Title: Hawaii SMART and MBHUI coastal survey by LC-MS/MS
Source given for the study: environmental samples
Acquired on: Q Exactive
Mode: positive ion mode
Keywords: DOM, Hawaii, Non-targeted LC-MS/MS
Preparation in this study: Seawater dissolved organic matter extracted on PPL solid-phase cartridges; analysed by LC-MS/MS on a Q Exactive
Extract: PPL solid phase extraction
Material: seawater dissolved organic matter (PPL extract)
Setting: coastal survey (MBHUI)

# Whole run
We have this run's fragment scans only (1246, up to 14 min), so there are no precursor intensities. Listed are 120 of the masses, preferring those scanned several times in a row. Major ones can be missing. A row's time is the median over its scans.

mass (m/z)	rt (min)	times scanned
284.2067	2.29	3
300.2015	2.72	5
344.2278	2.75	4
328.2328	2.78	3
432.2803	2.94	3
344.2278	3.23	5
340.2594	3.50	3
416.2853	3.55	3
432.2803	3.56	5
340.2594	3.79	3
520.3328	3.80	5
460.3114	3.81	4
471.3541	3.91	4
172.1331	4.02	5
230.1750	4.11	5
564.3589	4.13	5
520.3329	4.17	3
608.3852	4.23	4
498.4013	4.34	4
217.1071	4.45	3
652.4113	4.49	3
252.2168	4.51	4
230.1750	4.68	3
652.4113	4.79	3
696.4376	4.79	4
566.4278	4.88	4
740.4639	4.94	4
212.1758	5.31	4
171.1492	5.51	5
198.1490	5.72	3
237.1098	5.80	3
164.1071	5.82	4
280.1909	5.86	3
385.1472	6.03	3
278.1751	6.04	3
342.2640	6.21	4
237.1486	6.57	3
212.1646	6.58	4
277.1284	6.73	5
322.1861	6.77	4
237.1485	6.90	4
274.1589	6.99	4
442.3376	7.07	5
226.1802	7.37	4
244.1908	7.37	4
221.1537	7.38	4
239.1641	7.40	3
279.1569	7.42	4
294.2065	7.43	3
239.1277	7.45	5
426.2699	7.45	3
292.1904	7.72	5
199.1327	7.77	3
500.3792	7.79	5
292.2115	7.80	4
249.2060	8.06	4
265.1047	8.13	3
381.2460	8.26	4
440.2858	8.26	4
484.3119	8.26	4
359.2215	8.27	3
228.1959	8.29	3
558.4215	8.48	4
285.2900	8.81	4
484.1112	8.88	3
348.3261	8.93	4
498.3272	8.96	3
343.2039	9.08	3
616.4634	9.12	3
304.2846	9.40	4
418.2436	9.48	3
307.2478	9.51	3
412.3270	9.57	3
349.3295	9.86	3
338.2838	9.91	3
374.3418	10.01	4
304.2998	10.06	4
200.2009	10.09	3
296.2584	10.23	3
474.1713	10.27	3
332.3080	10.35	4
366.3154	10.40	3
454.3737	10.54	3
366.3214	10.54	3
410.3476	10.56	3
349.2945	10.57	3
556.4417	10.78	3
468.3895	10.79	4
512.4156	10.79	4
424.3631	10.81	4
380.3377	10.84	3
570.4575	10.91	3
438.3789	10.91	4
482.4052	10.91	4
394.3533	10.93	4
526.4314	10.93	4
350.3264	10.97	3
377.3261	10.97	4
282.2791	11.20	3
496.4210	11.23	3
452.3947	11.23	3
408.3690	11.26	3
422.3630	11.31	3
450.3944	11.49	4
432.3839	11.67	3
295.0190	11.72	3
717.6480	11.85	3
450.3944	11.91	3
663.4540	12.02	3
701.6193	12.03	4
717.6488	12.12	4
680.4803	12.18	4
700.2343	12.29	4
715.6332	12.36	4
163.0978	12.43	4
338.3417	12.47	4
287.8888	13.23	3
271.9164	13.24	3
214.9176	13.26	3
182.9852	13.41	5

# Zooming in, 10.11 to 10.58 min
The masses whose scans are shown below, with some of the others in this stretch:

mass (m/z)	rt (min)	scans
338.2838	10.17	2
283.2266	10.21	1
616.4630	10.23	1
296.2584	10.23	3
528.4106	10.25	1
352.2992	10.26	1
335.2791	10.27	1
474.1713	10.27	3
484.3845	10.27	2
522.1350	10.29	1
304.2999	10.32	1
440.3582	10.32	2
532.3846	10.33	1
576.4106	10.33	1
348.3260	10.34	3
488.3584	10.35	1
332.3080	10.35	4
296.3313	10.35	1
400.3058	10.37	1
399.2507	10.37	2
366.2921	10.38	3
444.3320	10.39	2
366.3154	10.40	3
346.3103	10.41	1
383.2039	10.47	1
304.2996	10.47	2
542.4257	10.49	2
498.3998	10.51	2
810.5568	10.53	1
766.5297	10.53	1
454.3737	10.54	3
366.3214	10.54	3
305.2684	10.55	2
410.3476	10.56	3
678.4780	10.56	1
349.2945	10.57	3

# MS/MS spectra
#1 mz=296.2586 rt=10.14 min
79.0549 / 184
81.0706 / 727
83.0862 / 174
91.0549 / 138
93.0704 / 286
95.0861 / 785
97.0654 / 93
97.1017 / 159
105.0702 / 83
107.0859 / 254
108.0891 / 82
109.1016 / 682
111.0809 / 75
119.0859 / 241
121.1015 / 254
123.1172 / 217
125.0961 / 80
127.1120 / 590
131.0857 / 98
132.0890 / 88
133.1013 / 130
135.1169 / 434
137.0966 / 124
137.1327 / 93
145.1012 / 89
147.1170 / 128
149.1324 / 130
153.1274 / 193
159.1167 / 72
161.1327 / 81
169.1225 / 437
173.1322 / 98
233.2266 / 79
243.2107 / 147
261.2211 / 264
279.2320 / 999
The ion is C18H34NO2+. Class: Fatty Acyls.
Assigned peaks: 279.2320 C18H31O2+ (NH3 lost) | 261.2211 C18H29O+ (H2O + NH3 lost) | 243.2107 C18H27+ (2 H2O + NH3 lost) | 233.2266 C17H29+ (CH5NO2 lost) | 169.1225 C10H17O2+ | 161.1327 C12H17+ | 159.1167 C12H15+ | 153.1274 C10H17O+ | 149.1324 C11H17+ | 147.1170 C11H15+ | 145.1012 C11H13+ | 137.1327 C10H17+ | 137.0966 C9H13O+ | 135.1169 C10H15+ | 133.1013 C10H13+ | 131.0857 C10H11+ | 127.1120 C8H15O+ | 125.0961 C8H13O+ | 123.1172 C9H15+ | 121.1015 C9H13+ | 119.0859 C9H11+ | 111.0809 C7H11O+ | 109.1016 C8H13+ | 107.0859 C8H11+ | 105.0702 C8H9+ | 97.1017 C7H13+ | 97.0654 C6H9O+ | 95.0861 C7H11+ | 93.0704 C7H9+ | 91.0549 C7H7+ | 83.0862 C6H11+ | 81.0706 C6H9+ | 79.0549 C6H7+

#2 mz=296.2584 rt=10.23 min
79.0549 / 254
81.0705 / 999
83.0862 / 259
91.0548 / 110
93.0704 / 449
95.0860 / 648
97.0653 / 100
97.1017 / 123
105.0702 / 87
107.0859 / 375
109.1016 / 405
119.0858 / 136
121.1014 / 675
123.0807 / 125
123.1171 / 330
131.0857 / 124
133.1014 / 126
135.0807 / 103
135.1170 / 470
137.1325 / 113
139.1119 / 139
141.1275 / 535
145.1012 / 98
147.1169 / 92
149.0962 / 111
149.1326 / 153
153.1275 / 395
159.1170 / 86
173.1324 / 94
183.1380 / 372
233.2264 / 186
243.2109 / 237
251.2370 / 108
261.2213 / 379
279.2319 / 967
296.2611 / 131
The ion is C18H34NO2+.
Assigned peaks: 296.2611 C18H34NO2+ precursor | 279.2319 C18H31O2+ (NH3 lost) | 261.2213 C18H29O+ (H2O + NH3 lost) | 251.2370 C17H31O+ (CH3NO lost) | 243.2109 C18H27+ (2 H2O + NH3 lost) | 233.2264 C17H29+ (CH5NO2 lost) | 183.1380 C11H19O2+ | 159.1170 C12H15+ | 153.1275 C10H17O+ | 149.1326 C11H17+ | 149.0962 C10H13O+ | 147.1169 C11H15+ | 145.1012 C11H13+ | 141.1275 C9H17O+ | 139.1119 C9H15O+ | 137.1325 C10H17+ | 135.1170 C10H15+ | 135.0807 C9H11O+ | 133.1014 C10H13+ | 131.0857 C10H11+ | 123.1171 C9H15+ | 123.0807 C8H11O+ | 121.1014 C9H13+ | 119.0858 C9H11+ | 109.1016 C8H13+ | 107.0859 C8H11+ | 105.0702 C8H9+ | 97.1017 C7H13+ | 97.0653 C6H9O+ | 95.0860 C7H11+ | 93.0704 C7H9+ | 91.0548 C7H7+ | 83.0862 C6H11+ | 81.0705 C6H9+ | 79.0549 C6H7+

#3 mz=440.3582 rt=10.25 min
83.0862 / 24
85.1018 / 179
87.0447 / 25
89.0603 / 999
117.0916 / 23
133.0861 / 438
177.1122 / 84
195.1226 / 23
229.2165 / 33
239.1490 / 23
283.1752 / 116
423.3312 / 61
Ion C22H50NO7+, likely [M+NH4]+ of C22H46O7; structure open. Class: Organooxygen compounds.
Structure candidates for C22H46O7 [M+NH4]+, most likely first: CCCCCCCCCCOCCOCCOCCOCCOCCOCCO: 45% | CC(C)CCCCCCCOCCOCCOCCOCCOCCOCCO: 6% | none of these: 49%
Assigned peaks: 283.1752 C12H27O7+ | 177.1122 C8H17O4+ | 133.0861 C6H13O3+ | 89.0603 C4H9O2+ | 85.1018 C6H13+

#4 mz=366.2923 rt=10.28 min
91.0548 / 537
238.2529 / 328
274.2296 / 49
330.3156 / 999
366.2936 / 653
Ion C23H41ClN+, likely [M+H]+ of C23H40ClN; structure open. Class: Benzene and substituted derivatives.
Assigned peaks: 366.2936 C23H41ClN+ precursor | 330.3156 C23H40N+ (HCl lost) | 274.2296 C16H33ClN+ (C7H8 lost) | 238.2529 C16H32N+ | 91.0548 C7H7+

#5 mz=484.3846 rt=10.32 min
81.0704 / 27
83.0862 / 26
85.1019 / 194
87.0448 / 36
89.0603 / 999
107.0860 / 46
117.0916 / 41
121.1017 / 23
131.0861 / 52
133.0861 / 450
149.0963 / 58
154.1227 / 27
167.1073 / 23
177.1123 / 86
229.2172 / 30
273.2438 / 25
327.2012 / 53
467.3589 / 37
Ion C24H54NO8+, likely [M+NH4]+ of C24H50O8; structure open. Class: Organooxygen compounds.
Structure candidates for C24H50O8 [M+NH4]+, most likely first: CCCCCCCCCCOCCOCCOCCOCCOCCOCCOCCO: 50% | none of these: 50%
Assigned peaks: 327.2012 C14H31O8+ | 177.1123 C8H17O4+ | 149.0963 C10H13O+ | 133.0861 C6H13O3+ | 131.0861 C10H11+ | 117.0916 C6H13O2+ | 107.0860 C8H11+ | 89.0603 C4H9O2+ | 85.1019 C6H13+

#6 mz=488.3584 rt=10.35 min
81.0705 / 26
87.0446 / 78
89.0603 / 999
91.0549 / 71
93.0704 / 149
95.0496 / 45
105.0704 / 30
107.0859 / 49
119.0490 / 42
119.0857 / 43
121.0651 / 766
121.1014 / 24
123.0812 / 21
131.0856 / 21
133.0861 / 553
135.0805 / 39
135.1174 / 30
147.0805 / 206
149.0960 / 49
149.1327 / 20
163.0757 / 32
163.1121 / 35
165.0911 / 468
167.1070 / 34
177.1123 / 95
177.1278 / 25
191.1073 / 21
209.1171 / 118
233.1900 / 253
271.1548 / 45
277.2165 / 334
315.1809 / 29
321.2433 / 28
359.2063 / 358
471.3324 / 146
The ion is C26H50NO7+. Class: Benzene and substituted derivatives.
Assigned peaks: 471.3324 C26H47O7+ (NH3 lost) | 359.2063 C18H31O7+ | 271.1548 C14H23O5+ | 233.1900 C16H25O+ | 209.1171 C12H17O3+ | 165.0911 C10H13O2+ | 149.0960 C10H13O+ | 147.0805 C10H11O+ | 121.0651 C8H9O+ | 119.0857 C9H11+ | 119.0490 C8H7O+ | 107.0859 C8H11+ | 95.0496 C6H7O+ | 93.0704 C7H9+ | 91.0549 C7H7+ | 87.0446 C4H7O2+

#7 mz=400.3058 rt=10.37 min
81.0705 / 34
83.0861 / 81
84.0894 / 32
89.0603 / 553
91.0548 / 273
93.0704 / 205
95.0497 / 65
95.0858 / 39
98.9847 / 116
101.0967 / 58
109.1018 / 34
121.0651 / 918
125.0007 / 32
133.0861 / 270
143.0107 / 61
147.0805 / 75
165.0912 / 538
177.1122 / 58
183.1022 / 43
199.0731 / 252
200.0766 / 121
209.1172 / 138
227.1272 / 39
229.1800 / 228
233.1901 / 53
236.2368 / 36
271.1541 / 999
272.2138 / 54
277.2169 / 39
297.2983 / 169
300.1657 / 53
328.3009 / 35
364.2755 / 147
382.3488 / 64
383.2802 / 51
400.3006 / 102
The ion is C22H42NO5+.
Assigned peaks: 383.2802 C22H39O5+ (NH3 lost) | 271.1541 C14H23O5+ | 229.1800 C13H25O3+ | 209.1172 C12H17O3+ | 183.1022 C10H15O3+ | 165.0912 C10H13O2+ | 147.0805 C10H11O+ | 121.0651 C8H9O+ | 101.0967 C6H13O+ | 95.0497 C6H7O+ | 93.0704 C7H9+ | 91.0548 C7H7+ | 83.0861 C6H11+

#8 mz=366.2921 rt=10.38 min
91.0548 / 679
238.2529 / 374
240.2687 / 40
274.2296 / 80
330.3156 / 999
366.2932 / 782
Ion C23H41ClN+, likely [M+H]+ of C23H40ClN; structure open. Class: Benzene and substituted derivatives.
Assigned peaks: 366.2932 C23H41ClN+ precursor | 330.3156 C23H40N+ (HCl lost) | 274.2296 C16H33ClN+ (C7H8 lost) | 240.2687 C16H34N+ | 238.2529 C16H32N+ | 91.0548 C7H7+

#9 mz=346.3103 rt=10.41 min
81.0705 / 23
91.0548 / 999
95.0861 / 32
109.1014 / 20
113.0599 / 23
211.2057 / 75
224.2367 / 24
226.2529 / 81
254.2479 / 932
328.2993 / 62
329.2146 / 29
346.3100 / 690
Ion C23H40NO+, likely [M]+ of C23H40NO; structure open. Class: Benzene and substituted derivatives.
Structure candidates for C23H40NO [M]+, most likely first: CC(=O)CCCCCCCCCCCC[N+](C)(C)Cc1ccccc1: 6% | CCCCCCCCCCCC(=O)CC[N+](C)(C)Cc1ccccc1 (in silico): 4% | CCCCCCCCC(=O)CCCCC[N+](C)(C)Cc1ccccc1 (in silico): 3% | none of these: 87%
Assigned peaks: 346.3100 C23H40NO+ precursor | 254.2479 C16H32NO+ (C7H8 lost) | 226.2529 C15H32N+ | 211.2057 C14H27O+ | 91.0548 C7H7+

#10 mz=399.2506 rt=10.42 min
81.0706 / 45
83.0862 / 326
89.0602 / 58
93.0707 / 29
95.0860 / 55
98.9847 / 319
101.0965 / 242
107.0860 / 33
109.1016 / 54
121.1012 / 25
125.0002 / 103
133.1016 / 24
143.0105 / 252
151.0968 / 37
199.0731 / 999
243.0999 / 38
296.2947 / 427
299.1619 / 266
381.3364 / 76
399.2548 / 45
Best structure, with high confidence: Tri(butoxyethyl)phosphate, CCCCOCCOP(=O)(OCCOCCCC)OCCOCCCC (C18H39O7P, [M+H]+). Class: Organic phosphoric acids and derivatives.
Structure candidates for C18H39O7P [M+H]+, most likely first: Tri(butoxyethyl)phosphate, CCCCOCCOP(=O)(OCCOCCCC)OCCOCCCC: 91% | none of these: 9%
Assigned peaks: 399.2548 C18H40O7P+ precursor | 299.1619 C12H28O6P+ (*OP(=O)(OCCOCCCC)OCCOCCCC) | 199.0731 C6H16O5P+ | 143.0105 C2H8O5P+ | 125.0002 C2H6O4P+ | 109.1016 C8H13+ | 101.0965 C6H13O+ (*CCOCCCC) | 98.9847 H4O4P+ | 95.0860 C7H11+ | 89.0602 C4H9O2+ | 83.0862 C6H11+ | 81.0706 C6H9+

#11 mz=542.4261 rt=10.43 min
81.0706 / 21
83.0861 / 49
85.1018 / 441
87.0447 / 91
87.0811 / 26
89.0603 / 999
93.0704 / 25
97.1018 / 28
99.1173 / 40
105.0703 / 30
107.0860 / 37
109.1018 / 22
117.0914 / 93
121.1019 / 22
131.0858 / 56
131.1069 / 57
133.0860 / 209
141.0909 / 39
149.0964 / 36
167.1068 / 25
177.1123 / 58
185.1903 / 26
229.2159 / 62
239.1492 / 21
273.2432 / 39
Ion C27H60NO9+, likely [M+NH4]+ of C27H56O9; structure open. Class: Organooxygen compounds.
Assigned peaks: 229.2159 C14H29O2+ | 177.1123 C8H17O4+ | 133.0860 C6H13O3+ | 131.1069 C7H15O2+ | 131.0858 C10H11+ | 117.0914 C6H13O2+ | 99.1173 C7H15+ | 89.0603 C4H9O2+ | 87.0447 C4H7O2+ | 85.1018 C6H13+ | 83.0861 C6H11+

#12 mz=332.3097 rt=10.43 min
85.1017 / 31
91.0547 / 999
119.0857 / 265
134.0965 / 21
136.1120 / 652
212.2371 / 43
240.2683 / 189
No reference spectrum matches. Formula: undetermined. Low-mass fragments fit 119.0857 C9H11+, 91.0547 C7H7+.

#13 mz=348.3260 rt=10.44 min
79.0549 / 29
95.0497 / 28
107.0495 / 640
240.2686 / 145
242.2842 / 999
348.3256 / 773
The ion is C23H42NO+.
Assigned peaks: 348.3256 C23H42NO+ precursor | 242.2842 C16H36N+ | 240.2686 C16H34N+ | 107.0495 C7H7O+

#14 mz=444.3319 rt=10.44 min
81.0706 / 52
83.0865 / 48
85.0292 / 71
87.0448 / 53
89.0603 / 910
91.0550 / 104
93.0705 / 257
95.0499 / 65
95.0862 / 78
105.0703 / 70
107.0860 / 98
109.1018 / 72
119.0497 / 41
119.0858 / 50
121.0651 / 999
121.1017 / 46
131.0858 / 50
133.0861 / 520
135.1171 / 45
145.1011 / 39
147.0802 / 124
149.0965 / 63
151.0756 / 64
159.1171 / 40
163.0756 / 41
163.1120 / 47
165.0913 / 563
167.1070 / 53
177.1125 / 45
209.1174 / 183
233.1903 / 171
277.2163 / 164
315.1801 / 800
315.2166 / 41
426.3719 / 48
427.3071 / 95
The ion is C24H46NO6+. Class: Benzene and substituted derivatives.
Assigned peaks: 427.3071 C24H43O6+ (NH3 lost) | 315.2166 C17H31O5+ | 315.1801 C16H27O6+ | 233.1903 C16H25O+ | 209.1174 C12H17O3+ | 167.1070 C10H15O2+ | 165.0913 C10H13O2+ | 163.1120 C11H15O+ | 163.0756 C10H11O2+ | 151.0756 C9H11O2+ | 149.0965 C10H13O+ | 147.0802 C10H11O+ | 135.1171 C10H15+ | 131.0858 C10H11+ | 121.1017 C9H13+ | 121.0651 C8H9O+ | 119.0858 C9H11+ | 119.0497 C8H7O+ | 109.1018 C8H13+ | 107.0860 C8H11+ | 105.0703 C8H9+ | 95.0862 C7H11+ | 95.0499 C6H7O+ | 93.0705 C7H9+ | 91.0550 C7H7+ | 87.0448 C4H7O2+ | 85.0292 C4H5O2+ | 83.0865 C6H11+ | 81.0706 C6H9+

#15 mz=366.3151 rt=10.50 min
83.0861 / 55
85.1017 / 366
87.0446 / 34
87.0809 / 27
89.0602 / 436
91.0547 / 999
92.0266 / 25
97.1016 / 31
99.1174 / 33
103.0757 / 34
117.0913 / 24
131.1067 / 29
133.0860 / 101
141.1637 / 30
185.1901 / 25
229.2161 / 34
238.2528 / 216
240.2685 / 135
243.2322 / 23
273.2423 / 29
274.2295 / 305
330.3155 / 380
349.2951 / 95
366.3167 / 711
The ion is C26H40N+.
Assigned peaks: 366.3167 C26H40N+ precursor | 240.2685 C16H34N+ | 238.2528 C16H32N+ | 91.0547 C7H7+ | 85.1017 C6H13+ | 83.0861 C6H11+

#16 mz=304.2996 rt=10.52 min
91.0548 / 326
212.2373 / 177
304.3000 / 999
Benzododecinium, CCCCCCCCCCCC[N+](C)(C)Cc1ccccc1 or a close isomer (C21H38N, [M]+). Class: Benzene and substituted derivatives.
Assigned peaks: 304.3000 C21H38N+ precursor | 212.2373 C14H30N+ (C7H8 lost) | 91.0548 C7H7+

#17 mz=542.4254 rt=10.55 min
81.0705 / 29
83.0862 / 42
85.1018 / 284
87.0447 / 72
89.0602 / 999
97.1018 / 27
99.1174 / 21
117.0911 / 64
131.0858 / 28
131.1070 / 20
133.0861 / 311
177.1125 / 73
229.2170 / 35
Ion C27H60NO9+, likely [M+NH4]+ of C27H56O9; structure open. Class: Organooxygen compounds.
Assigned peaks: 177.1125 C8H17O4+ | 133.0861 C6H13O3+ | 117.0911 C6H13O2+ | 89.0602 C4H9O2+ | 87.0447 C4H7O2+ | 85.1018 C6H13+ | 83.0862 C6H11+

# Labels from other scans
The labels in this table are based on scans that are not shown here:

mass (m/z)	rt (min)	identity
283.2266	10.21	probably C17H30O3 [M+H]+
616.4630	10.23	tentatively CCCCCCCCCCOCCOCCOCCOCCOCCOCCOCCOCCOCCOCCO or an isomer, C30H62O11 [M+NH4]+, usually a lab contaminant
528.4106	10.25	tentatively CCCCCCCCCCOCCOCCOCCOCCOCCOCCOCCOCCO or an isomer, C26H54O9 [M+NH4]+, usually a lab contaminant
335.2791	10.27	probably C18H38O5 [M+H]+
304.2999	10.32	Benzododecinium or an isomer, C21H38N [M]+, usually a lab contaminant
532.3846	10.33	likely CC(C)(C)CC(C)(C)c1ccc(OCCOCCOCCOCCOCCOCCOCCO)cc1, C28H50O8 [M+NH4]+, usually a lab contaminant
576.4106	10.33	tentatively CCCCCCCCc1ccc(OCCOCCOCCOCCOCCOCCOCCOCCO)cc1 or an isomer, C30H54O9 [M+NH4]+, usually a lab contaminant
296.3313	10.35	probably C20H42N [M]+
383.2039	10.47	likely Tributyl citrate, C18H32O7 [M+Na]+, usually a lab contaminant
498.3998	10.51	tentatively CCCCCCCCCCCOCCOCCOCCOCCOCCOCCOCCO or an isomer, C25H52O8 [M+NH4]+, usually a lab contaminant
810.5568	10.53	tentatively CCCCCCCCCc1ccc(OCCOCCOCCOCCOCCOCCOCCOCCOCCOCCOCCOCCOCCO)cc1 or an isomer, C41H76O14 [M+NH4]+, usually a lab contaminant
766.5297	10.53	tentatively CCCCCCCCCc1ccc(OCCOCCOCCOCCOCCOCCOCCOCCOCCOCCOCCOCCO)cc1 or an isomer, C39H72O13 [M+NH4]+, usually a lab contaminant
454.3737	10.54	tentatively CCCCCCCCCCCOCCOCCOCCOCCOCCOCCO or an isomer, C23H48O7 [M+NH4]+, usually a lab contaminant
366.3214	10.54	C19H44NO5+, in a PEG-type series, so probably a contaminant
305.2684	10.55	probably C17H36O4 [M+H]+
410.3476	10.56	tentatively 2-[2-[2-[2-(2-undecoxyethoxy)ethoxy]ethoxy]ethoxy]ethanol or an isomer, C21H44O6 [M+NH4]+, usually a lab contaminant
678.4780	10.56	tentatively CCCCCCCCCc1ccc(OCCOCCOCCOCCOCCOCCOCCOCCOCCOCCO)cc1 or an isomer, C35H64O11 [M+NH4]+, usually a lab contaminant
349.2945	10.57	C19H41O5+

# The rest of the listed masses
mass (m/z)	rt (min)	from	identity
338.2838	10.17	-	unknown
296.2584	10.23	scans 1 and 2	C18H34NO2+
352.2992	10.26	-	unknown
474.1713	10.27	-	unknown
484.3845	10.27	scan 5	probably C24H50O8 [M+NH4]+
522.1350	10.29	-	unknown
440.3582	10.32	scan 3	probably C22H46O7 [M+NH4]+
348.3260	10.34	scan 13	C23H42NO+
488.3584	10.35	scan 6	C26H50NO7+, in a PEG-type series, so probably a contaminant
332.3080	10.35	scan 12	unknown
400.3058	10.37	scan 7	C22H42NO5+, in a PEG-type series, so probably a contaminant
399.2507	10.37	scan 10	Tri(butoxyethyl)phosphate, C18H39O7P [M+H]+, usually a lab contaminant
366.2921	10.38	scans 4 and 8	probably C23H40ClN [M+H]+
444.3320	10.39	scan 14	C24H46NO6+, in a PEG-type series, so probably a contaminant
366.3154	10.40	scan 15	C26H40N+
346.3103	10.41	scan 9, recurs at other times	probably C23H40NO [M]+ (perhaps background, or a peak's tail)
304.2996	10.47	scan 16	Benzododecinium or an isomer, C21H38N [M]+, usually a lab contaminant
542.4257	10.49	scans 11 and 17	probably C27H56O9 [M+NH4]+, in a PEG-type series, so probably a contaminant